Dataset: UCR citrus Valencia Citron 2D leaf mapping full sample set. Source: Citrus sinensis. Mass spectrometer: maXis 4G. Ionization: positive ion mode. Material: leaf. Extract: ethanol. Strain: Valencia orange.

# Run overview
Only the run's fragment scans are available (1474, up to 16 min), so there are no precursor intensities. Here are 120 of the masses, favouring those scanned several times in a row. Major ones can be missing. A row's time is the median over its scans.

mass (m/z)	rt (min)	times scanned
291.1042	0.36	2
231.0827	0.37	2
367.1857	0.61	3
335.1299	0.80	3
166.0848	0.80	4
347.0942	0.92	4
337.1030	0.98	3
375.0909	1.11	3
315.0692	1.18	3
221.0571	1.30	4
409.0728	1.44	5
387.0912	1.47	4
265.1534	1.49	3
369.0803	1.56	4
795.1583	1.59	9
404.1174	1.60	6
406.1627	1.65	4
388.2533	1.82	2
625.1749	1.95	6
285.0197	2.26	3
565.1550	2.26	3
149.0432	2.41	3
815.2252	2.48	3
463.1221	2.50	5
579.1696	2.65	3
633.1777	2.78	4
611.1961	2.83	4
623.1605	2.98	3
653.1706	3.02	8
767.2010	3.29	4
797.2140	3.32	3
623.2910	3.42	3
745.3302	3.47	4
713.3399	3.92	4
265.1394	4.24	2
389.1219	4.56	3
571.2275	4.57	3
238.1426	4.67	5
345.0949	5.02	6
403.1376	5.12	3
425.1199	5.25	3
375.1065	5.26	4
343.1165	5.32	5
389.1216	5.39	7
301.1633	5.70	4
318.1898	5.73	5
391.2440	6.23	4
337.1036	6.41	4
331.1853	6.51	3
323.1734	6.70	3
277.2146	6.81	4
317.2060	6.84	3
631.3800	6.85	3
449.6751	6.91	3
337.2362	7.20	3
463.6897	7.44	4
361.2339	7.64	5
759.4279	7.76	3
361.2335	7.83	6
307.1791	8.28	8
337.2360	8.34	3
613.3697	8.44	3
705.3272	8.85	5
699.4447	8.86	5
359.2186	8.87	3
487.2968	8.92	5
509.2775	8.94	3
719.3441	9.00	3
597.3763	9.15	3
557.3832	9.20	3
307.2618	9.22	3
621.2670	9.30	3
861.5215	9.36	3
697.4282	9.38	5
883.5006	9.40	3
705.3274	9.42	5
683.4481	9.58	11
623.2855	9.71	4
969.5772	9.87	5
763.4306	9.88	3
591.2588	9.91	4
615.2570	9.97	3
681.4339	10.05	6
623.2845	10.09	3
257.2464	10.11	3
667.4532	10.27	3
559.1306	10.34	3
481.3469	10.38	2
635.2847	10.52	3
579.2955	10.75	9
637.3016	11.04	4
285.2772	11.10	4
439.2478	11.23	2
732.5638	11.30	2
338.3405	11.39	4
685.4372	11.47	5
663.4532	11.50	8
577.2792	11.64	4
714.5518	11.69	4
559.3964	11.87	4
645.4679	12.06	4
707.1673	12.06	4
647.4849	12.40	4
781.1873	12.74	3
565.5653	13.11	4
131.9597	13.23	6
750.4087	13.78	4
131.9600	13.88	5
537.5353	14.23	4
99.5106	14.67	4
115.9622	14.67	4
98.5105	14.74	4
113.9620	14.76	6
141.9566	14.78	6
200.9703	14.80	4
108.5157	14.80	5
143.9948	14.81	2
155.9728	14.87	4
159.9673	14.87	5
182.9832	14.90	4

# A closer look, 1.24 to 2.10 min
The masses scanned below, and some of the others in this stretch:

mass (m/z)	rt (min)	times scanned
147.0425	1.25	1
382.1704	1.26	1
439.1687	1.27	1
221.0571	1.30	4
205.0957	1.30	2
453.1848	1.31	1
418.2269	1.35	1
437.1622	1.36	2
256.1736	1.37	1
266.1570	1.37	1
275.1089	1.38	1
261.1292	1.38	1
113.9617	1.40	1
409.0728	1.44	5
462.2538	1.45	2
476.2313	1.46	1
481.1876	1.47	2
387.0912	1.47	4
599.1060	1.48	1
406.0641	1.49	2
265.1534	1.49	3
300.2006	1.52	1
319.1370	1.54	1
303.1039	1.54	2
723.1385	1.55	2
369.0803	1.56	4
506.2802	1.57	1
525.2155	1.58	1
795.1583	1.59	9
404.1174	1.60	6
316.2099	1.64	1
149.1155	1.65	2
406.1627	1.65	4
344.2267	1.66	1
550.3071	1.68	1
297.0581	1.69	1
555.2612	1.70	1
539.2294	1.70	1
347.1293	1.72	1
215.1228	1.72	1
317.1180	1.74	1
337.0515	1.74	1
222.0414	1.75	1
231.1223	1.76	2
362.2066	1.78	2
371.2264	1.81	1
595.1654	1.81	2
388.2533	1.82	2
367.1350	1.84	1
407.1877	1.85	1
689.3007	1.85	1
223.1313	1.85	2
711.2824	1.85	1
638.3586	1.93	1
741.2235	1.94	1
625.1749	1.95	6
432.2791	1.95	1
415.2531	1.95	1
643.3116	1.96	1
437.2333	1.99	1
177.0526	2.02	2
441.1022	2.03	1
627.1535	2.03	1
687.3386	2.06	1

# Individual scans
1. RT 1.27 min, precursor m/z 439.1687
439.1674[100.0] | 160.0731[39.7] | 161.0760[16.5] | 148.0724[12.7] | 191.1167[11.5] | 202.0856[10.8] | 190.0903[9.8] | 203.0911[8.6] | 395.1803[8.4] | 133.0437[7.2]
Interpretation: Losses from the precursor: CO2 to 395.1803. No confident formula. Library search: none.

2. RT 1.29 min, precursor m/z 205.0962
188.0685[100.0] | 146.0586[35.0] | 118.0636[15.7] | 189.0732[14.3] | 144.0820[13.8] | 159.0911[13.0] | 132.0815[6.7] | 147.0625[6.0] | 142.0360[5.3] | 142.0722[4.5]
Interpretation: Level 3: C11H12N2O2 | [M+H]+ | Tryptophan or isomer | NC(Cc1c[nH]c2ccccc12)C(=O)O Could also be O=C(O)CNCc1c[nH]c2ccccc12.
Peak formulas, by exact mass: 188.0685 C11H10NO2+ | 159.0911 C10H11N2+ | 146.0586 C9H8NO+ | 132.0815 C9H10N+ | 118.0636 C8H8N+

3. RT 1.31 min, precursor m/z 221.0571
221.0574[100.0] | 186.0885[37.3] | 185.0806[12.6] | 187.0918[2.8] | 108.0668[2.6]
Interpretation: Likely formula C10H9ClN4 ([M+H]+, ion C10H10ClN4+). Confidence 0.98.
Peak formulas, by exact mass: 221.0574 C10H10ClN4+ precursor | 185.0806 C10H9N4+
Structure candidates for C10H9ClN4 [M+H]+, most likely first: 4-N-(6-chloropyridazin-3-yl)benzene-1,4-diamine, Nc1ccc(Nc2ccc(Cl)nn2)cc1, p=29% | 4-N-(5-chloropyrimidin-2-yl)benzene-1,4-diamine, Nc1ccc(Nc2ncc(Cl)cn2)cc1, p=4% | Nc1ccc(Nc2nccc(Cl)n2)cc1 (in silico), p=3% | something else, p=64%

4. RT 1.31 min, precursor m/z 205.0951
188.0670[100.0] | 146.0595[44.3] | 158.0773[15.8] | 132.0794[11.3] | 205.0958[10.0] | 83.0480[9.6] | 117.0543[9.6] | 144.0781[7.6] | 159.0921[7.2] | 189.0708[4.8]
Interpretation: Tentative composition C11H13N2O2+. A better scan would help confirm this.

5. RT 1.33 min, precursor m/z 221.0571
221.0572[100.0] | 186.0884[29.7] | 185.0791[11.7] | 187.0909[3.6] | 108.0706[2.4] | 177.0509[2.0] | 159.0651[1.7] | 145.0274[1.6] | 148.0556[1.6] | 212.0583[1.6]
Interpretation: Likely formula C10H9ClN4 ([M+H]+, ion C10H10ClN4+). A better scan would help confirm this. Confidence 0.91.
Peak formulas, by exact mass: 221.0572 C10H10ClN4+ precursor | 159.0651 C8H7N4+ | 145.0274 C4H6ClN4+
Structure candidates for C10H9ClN4 [M+H]+, most likely first: 4-N-(6-chloropyridazin-3-yl)benzene-1,4-diamine, Nc1ccc(Nc2ccc(Cl)nn2)cc1, p=26% | 4-N-(5-chloropyrimidin-2-yl)benzene-1,4-diamine, Nc1ccc(Nc2ncc(Cl)cn2)cc1, p=4% | Nc1ccc(Nc2nccc(Cl)n2)cc1 (in silico), p=3% | something else, p=67%

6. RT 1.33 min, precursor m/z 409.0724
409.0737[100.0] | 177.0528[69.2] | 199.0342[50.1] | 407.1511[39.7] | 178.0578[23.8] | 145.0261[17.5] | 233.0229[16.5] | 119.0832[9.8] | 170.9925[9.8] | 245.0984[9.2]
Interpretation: Ion formula C16H18NaO11+; adduct and structure open. A better scan would help confirm this.

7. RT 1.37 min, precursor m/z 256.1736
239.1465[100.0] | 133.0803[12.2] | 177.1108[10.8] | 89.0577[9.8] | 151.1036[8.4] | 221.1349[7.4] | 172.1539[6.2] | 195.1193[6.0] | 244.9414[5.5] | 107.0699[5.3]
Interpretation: Tentative composition C10H26NO6+. Another ion of the same compound would help confirm this. Confidence 0.53.
Peak formulas, by exact mass: 239.1465 C10H23O6+ | 177.1108 C8H17O4+ | 107.0699 C4H11O3+

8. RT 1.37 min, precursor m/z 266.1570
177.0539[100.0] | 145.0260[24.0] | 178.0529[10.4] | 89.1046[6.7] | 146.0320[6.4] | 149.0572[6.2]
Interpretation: Tentatively Feruloylputrescine, COc1cc(C=CC(=O)NCCCCN)ccc1O or a related isomer (C14H20N2O3, [M+H]+). The selected precursor is its M+1 isotope peak. Confidence 0.53.

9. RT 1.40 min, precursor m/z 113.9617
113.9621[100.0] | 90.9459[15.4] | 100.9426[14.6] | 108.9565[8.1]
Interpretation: Likely inorganic or metal-containing ion. A better scan would help confirm this. Confidence 0.61.

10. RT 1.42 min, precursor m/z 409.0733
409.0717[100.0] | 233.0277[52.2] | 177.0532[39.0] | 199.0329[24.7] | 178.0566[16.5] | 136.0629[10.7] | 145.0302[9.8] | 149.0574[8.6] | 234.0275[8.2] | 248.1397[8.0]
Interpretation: Tentative composition C16H18NaO11+. Confidence 0.57.
Peak formulas, by exact mass: 409.0717 C16H18NaO11+ precursor | 149.0574 C7H10NaO2+
Structure candidates for C16H18O11 [M+Na]+, most likely first: O-Feruloylgalactaric acid, COc1cc(C=CC(=O)OC(C(=O)O)C(O)C(O)C(O)C(=O)O)ccc1O, p=21% | something else, p=79%

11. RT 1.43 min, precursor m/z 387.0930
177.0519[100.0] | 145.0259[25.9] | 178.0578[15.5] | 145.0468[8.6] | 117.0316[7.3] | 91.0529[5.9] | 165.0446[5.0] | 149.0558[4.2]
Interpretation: Tentative composition C16H19O11+. Another ion of the same compound would help confirm this. Much of the strong signal is not assigned to this ion.

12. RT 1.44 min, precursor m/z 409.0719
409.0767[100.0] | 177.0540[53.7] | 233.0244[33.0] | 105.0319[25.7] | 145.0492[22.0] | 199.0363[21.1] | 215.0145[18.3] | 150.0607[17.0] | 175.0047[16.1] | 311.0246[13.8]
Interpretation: Ion formula C16H18NaO11+; adduct and structure open. A better scan would help confirm this.

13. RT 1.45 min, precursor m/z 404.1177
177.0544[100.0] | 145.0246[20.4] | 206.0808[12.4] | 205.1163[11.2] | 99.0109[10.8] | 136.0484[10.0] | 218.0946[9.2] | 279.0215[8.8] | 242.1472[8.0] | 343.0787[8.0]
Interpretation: [M+NH4]+ of C16H18O11, probably O-Feruloylgalactaric acid, COc1cc(C=CC(=O)OC(C(=O)O)C(O)C(O)C(O)C(=O)O)ccc1O. Another ion of the same compound would help confirm this. Confidence 0.74.
Peak formulas, by exact mass: 206.0808 C11H12NO3+ | 177.0544 C10H9O3+ feruloyl acylium

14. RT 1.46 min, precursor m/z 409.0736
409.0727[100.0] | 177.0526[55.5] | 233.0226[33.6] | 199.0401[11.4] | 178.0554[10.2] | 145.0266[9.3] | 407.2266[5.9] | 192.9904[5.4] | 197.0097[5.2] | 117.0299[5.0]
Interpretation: Tentative composition C16H18NaO11+. A better scan would help confirm this. Confidence 0.81.
Peak formulas, by exact mass: 409.0727 C16H18NaO11+ precursor | 117.0299 C6H6NaO+
Structure candidates for C16H18O11 [M+Na]+, most likely first: O-Feruloylgalactaric acid, COc1cc(C=CC(=O)OC(C(=O)O)C(O)C(O)C(O)C(=O)O)ccc1O, p=14% | something else, p=86%

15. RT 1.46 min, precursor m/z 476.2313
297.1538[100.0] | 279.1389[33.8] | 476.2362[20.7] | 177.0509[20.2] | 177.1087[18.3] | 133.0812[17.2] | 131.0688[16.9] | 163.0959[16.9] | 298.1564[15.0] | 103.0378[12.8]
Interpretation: No confident formula. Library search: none.

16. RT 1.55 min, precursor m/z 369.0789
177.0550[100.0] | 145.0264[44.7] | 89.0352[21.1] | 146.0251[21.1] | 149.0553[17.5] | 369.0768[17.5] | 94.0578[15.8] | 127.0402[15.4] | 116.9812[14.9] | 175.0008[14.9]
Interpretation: Tentative composition C16H17O10+. A better scan would help confirm this. Much of the strong signal is not assigned to this ion.

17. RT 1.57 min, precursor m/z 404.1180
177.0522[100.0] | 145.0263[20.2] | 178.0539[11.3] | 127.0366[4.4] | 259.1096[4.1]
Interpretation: Tentative composition C16H22NO11+. Another ion of the same compound would help confirm this. Much of the strong signal is not assigned to this ion.

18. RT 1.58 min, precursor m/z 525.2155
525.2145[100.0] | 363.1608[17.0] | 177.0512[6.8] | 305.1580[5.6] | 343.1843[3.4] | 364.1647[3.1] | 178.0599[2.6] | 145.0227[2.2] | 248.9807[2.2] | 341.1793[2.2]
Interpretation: Losses from the precursor: C6H10O5 to 363.1608. No confident formula. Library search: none.

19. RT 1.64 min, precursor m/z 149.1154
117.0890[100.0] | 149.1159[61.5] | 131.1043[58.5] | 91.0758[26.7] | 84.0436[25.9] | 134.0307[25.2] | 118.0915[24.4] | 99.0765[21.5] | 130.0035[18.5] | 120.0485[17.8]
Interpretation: Losses from the precursor: H2O to 131.1043, CH4O to 117.0890. No confident formula. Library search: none.

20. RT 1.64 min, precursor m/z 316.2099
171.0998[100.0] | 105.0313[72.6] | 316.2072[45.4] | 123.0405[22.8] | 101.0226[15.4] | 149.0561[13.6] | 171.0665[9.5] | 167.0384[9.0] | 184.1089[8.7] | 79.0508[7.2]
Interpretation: Tentative composition C16H30NO5+. A better scan would help confirm this. Confidence 0.68.
Peak formulas, by exact mass: 316.2072 C16H30NO5+ precursor | 171.0998 C9H15O3+ | 101.0226 C4H5O3+

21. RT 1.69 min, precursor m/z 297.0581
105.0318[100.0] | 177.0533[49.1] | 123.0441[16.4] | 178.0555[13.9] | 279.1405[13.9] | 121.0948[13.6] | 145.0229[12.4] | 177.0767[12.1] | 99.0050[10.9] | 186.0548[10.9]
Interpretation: Tentative composition C13H13O8+. A better scan would help confirm this. Confidence 0.73.
Peak formulas, by exact mass: 177.0533 C10H9O3+ | 123.0441 C7H7O2+ | 105.0318 C7H5O+
Structure candidates for C13H12O8 [M+H]+, most likely first: 2-(2-benzoyloxy-2-oxoethyl)-2-hydroxybutanedioic acid, O=C(O)CC(O)(CC(=O)OC(=O)c1ccccc1)C(=O)O, p=7% | 2-benzoyloxypropane-1,2,3-tricarboxylic acid, O=C(O)CC(CC(=O)O)(OC(=O)c1ccccc1)C(=O)O, p=5% | something else, p=88%

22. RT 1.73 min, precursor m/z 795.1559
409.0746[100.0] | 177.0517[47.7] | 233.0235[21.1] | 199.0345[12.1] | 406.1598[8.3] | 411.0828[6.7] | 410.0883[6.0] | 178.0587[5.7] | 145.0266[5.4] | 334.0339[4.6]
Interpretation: This mass peaks at the same time as that of scan 13, and the two masses fit one molecule, C16H18O11, as [M+NH4]+ there and [2M+Na]+ here. That would make the ion C32H36NaO22+.
Peak formulas, by exact mass: 199.0345 C10H8NaO3+ | 177.0517 C8H10NaO3+

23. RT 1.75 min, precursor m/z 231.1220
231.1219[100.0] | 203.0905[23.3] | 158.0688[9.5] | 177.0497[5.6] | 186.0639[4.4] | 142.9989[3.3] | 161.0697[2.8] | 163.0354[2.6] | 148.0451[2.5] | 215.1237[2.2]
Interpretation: Tentative composition C12H15N4O+. A better scan would help confirm this.

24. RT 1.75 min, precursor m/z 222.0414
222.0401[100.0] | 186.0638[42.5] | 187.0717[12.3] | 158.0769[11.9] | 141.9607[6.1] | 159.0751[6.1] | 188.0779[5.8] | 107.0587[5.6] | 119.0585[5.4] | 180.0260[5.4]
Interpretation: Tentative composition C10H9ClN3O+. A better scan would help confirm this.

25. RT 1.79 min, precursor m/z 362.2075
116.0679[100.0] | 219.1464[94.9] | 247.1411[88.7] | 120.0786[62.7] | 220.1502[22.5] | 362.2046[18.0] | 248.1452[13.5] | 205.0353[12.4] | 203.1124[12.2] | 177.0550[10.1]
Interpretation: Likely formula C19H27N3O4 ([M+H]+, ion C19H28N3O4+). Much of the strong signal is not assigned to this ion.

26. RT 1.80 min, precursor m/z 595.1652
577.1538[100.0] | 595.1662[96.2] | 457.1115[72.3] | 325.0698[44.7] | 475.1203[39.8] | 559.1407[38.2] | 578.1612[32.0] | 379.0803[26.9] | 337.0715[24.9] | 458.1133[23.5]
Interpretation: Formula C27H30O15, ion [M+H]+. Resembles Vicenin 2 (O=c1cc(-c2ccc(O)cc2)oc2c(C3OC(CO)C(O)C(O)C3O)c(O)c(C3OC(CO)C(O)C(O)C3O)c(O)c12) but not peak for peak; possibly an isomer.
Peak formulas, by exact mass: 595.1662 C27H31O15+ precursor | 577.1538 C27H29O14+ | 559.1407 C27H27O13+ | 475.1203 C23H23O11+ | 457.1115 C23H21O10+ | 337.0715 C19H13O6+ | 325.0698 C18H13O6+

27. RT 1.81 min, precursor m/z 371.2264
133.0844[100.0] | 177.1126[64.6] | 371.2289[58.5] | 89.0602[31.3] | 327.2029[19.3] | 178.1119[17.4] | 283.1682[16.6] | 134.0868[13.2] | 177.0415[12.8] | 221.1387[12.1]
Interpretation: Tentative composition C16H35O9+. A better scan would help confirm this. Confidence 0.79.
Peak formulas, by exact mass: 371.2289 C16H35O9+ precursor | 327.2029 C14H31O8+ | 221.1387 C10H21O5+ | 177.1126 C8H17O4+ | 133.0844 C6H13O3+ | 89.0602 C4H9O2+

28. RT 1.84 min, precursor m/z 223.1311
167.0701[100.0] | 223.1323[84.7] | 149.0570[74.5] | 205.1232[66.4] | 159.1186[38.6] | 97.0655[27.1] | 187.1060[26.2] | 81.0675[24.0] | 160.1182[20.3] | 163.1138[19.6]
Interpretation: Ion formula C13H19O3+; adduct and structure open. A better scan would help confirm this. Confidence 0.96.
Peak formulas, by exact mass: 223.1323 C13H19O3+ precursor | 205.1232 C13H17O2+ | 167.0701 C9H11O3+ | 97.0655 C6H9O+

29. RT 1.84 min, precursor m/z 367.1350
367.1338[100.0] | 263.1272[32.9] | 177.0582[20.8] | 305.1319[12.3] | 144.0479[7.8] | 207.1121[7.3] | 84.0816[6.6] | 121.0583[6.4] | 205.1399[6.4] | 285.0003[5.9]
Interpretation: No confident formula. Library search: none.

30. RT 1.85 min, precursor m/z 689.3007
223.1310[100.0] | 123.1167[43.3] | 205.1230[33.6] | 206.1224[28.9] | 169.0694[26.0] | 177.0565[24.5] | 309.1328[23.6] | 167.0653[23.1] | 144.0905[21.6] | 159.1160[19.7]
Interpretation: No confident formula. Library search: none.

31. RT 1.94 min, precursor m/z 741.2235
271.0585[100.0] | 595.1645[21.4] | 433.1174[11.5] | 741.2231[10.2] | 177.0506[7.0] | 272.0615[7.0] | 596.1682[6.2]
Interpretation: Likely formula C33H40O19 ([M+H]+, ion C33H41O19+). Confidence 0.83.
Peak formulas, by exact mass: 741.2231 C33H41O19+ precursor | 595.1645 C27H31O15+ | 433.1174 C14H25O15+ | 271.0585 C15H11O5+

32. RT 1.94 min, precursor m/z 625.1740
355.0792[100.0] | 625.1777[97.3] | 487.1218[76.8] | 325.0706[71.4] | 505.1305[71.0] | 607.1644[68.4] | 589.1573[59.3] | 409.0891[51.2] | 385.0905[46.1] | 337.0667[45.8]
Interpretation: Ion formula C28H33O16+; adduct and structure open. Confidence 1.00.
Peak formulas, by exact mass: 625.1777 C28H33O16+ precursor | 607.1644 C28H31O15+ | 589.1573 C28H29O14+ | 505.1305 C24H25O12+ | 487.1218 C24H23O11+ | 385.0905 C20H17O8+ | 355.0792 C19H15O7+ | 325.0706 C18H13O6+

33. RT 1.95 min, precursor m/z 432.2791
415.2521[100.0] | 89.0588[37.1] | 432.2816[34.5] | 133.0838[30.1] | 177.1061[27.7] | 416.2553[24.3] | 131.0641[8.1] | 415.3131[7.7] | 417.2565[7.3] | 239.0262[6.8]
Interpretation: Ion formula C18H42NO10+; adduct and structure open. Another ion of the same compound would help confirm this. Confidence 0.91.
Peak formulas, by exact mass: 432.2816 C18H42NO10+ precursor | 415.2521 C18H39O10+ | 89.0588 C4H9O2+

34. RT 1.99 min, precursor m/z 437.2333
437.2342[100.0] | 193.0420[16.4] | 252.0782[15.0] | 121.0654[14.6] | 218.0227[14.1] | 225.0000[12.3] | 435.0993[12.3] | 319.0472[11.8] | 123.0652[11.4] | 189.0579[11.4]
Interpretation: Tentative composition C18H38NaO10+. Another ion of the same compound would help confirm this.

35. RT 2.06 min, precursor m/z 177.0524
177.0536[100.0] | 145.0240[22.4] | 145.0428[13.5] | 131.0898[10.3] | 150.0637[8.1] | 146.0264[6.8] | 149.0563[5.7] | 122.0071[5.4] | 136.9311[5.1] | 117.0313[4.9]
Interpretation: Losses from the precursor: CO to 149.0563, C2H4O2 to 117.0313. No confident formula. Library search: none.

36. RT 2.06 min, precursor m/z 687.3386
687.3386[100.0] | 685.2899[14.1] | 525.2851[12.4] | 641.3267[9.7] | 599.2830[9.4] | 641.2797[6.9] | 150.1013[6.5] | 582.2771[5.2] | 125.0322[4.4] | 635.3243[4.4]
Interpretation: Losses from the precursor: C6H10O5 to 525.2851. No confident formula. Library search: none.

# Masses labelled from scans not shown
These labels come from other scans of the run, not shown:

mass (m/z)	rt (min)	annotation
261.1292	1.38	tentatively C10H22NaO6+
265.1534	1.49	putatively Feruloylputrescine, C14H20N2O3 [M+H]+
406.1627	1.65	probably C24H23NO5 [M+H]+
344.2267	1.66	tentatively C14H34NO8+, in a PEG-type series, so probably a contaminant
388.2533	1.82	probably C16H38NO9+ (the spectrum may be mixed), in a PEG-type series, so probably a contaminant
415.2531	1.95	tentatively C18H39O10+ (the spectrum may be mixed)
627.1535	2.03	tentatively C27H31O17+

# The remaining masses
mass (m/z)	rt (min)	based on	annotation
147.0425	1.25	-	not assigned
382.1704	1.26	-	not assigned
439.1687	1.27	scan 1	not assigned
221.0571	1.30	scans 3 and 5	probably C10H9ClN4 [M+H]+
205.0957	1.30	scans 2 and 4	tentatively Tryptophan or an isomer, C11H12N2O2 [M+H]+
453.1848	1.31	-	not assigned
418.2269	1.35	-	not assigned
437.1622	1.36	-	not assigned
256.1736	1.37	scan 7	tentatively C10H26NO6+, in a PEG-type series, so probably a contaminant
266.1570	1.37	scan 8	perhaps an isotope peak of C14H21N2O3+
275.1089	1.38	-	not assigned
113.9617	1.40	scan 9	probably an inorganic or metal-containing ion
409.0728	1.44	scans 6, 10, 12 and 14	probably C16H18NaO11+
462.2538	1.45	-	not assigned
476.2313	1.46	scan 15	not assigned
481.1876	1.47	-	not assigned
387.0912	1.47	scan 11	tentatively C16H19O11+ (the spectrum may be mixed)
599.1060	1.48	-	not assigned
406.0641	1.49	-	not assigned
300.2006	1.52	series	likely a PEG-type polymer or detergent, one of a series with steps of C2H4O
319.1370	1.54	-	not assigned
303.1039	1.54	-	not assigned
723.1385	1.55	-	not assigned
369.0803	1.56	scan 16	tentatively C16H17O10+ (the spectrum may be mixed)
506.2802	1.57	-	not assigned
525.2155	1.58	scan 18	not assigned
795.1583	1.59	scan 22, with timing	probably [2M+Na]+ of the molecule that gives 404.1174 (likely O-Feruloylgalactaric acid)
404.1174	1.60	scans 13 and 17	likely O-Feruloylgalactaric acid, C16H18O11 [M+NH4]+
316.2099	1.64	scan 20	tentatively C16H30NO5+
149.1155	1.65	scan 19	not assigned
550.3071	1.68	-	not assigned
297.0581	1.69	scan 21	tentatively C13H13O8+
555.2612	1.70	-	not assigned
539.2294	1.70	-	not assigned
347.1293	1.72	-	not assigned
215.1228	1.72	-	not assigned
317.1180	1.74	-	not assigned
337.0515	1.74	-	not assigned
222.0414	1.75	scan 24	tentatively C10H9ClN3O+
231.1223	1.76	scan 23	tentatively C12H15N4O+
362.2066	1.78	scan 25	probably C19H27N3O4 [M+H]+ (the spectrum may be mixed)
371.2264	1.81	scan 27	tentatively C16H35O9+
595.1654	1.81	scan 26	tentatively Vicenin 2 or an isomer, C27H30O15 [M+H]+
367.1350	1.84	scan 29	not assigned
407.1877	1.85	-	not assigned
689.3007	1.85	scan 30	not assigned
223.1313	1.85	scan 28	probably C13H19O3+
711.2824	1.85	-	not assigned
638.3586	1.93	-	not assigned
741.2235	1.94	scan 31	probably C33H40O19 [M+H]+
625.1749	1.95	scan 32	C28H33O16+
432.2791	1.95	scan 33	probably C18H42NO10+, in a PEG-type series, so probably a contaminant
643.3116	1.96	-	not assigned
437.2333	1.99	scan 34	tentatively C18H38NaO10+
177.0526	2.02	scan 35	not assigned
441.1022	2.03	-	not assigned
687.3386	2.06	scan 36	not assigned

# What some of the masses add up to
- At 1.60 min, 2 masses probably come from one molecule, likely O-Feruloylgalactaric acid (C16H18O11): 404.1174 [M+NH4]+ and 795.1583 [2M+Na]+.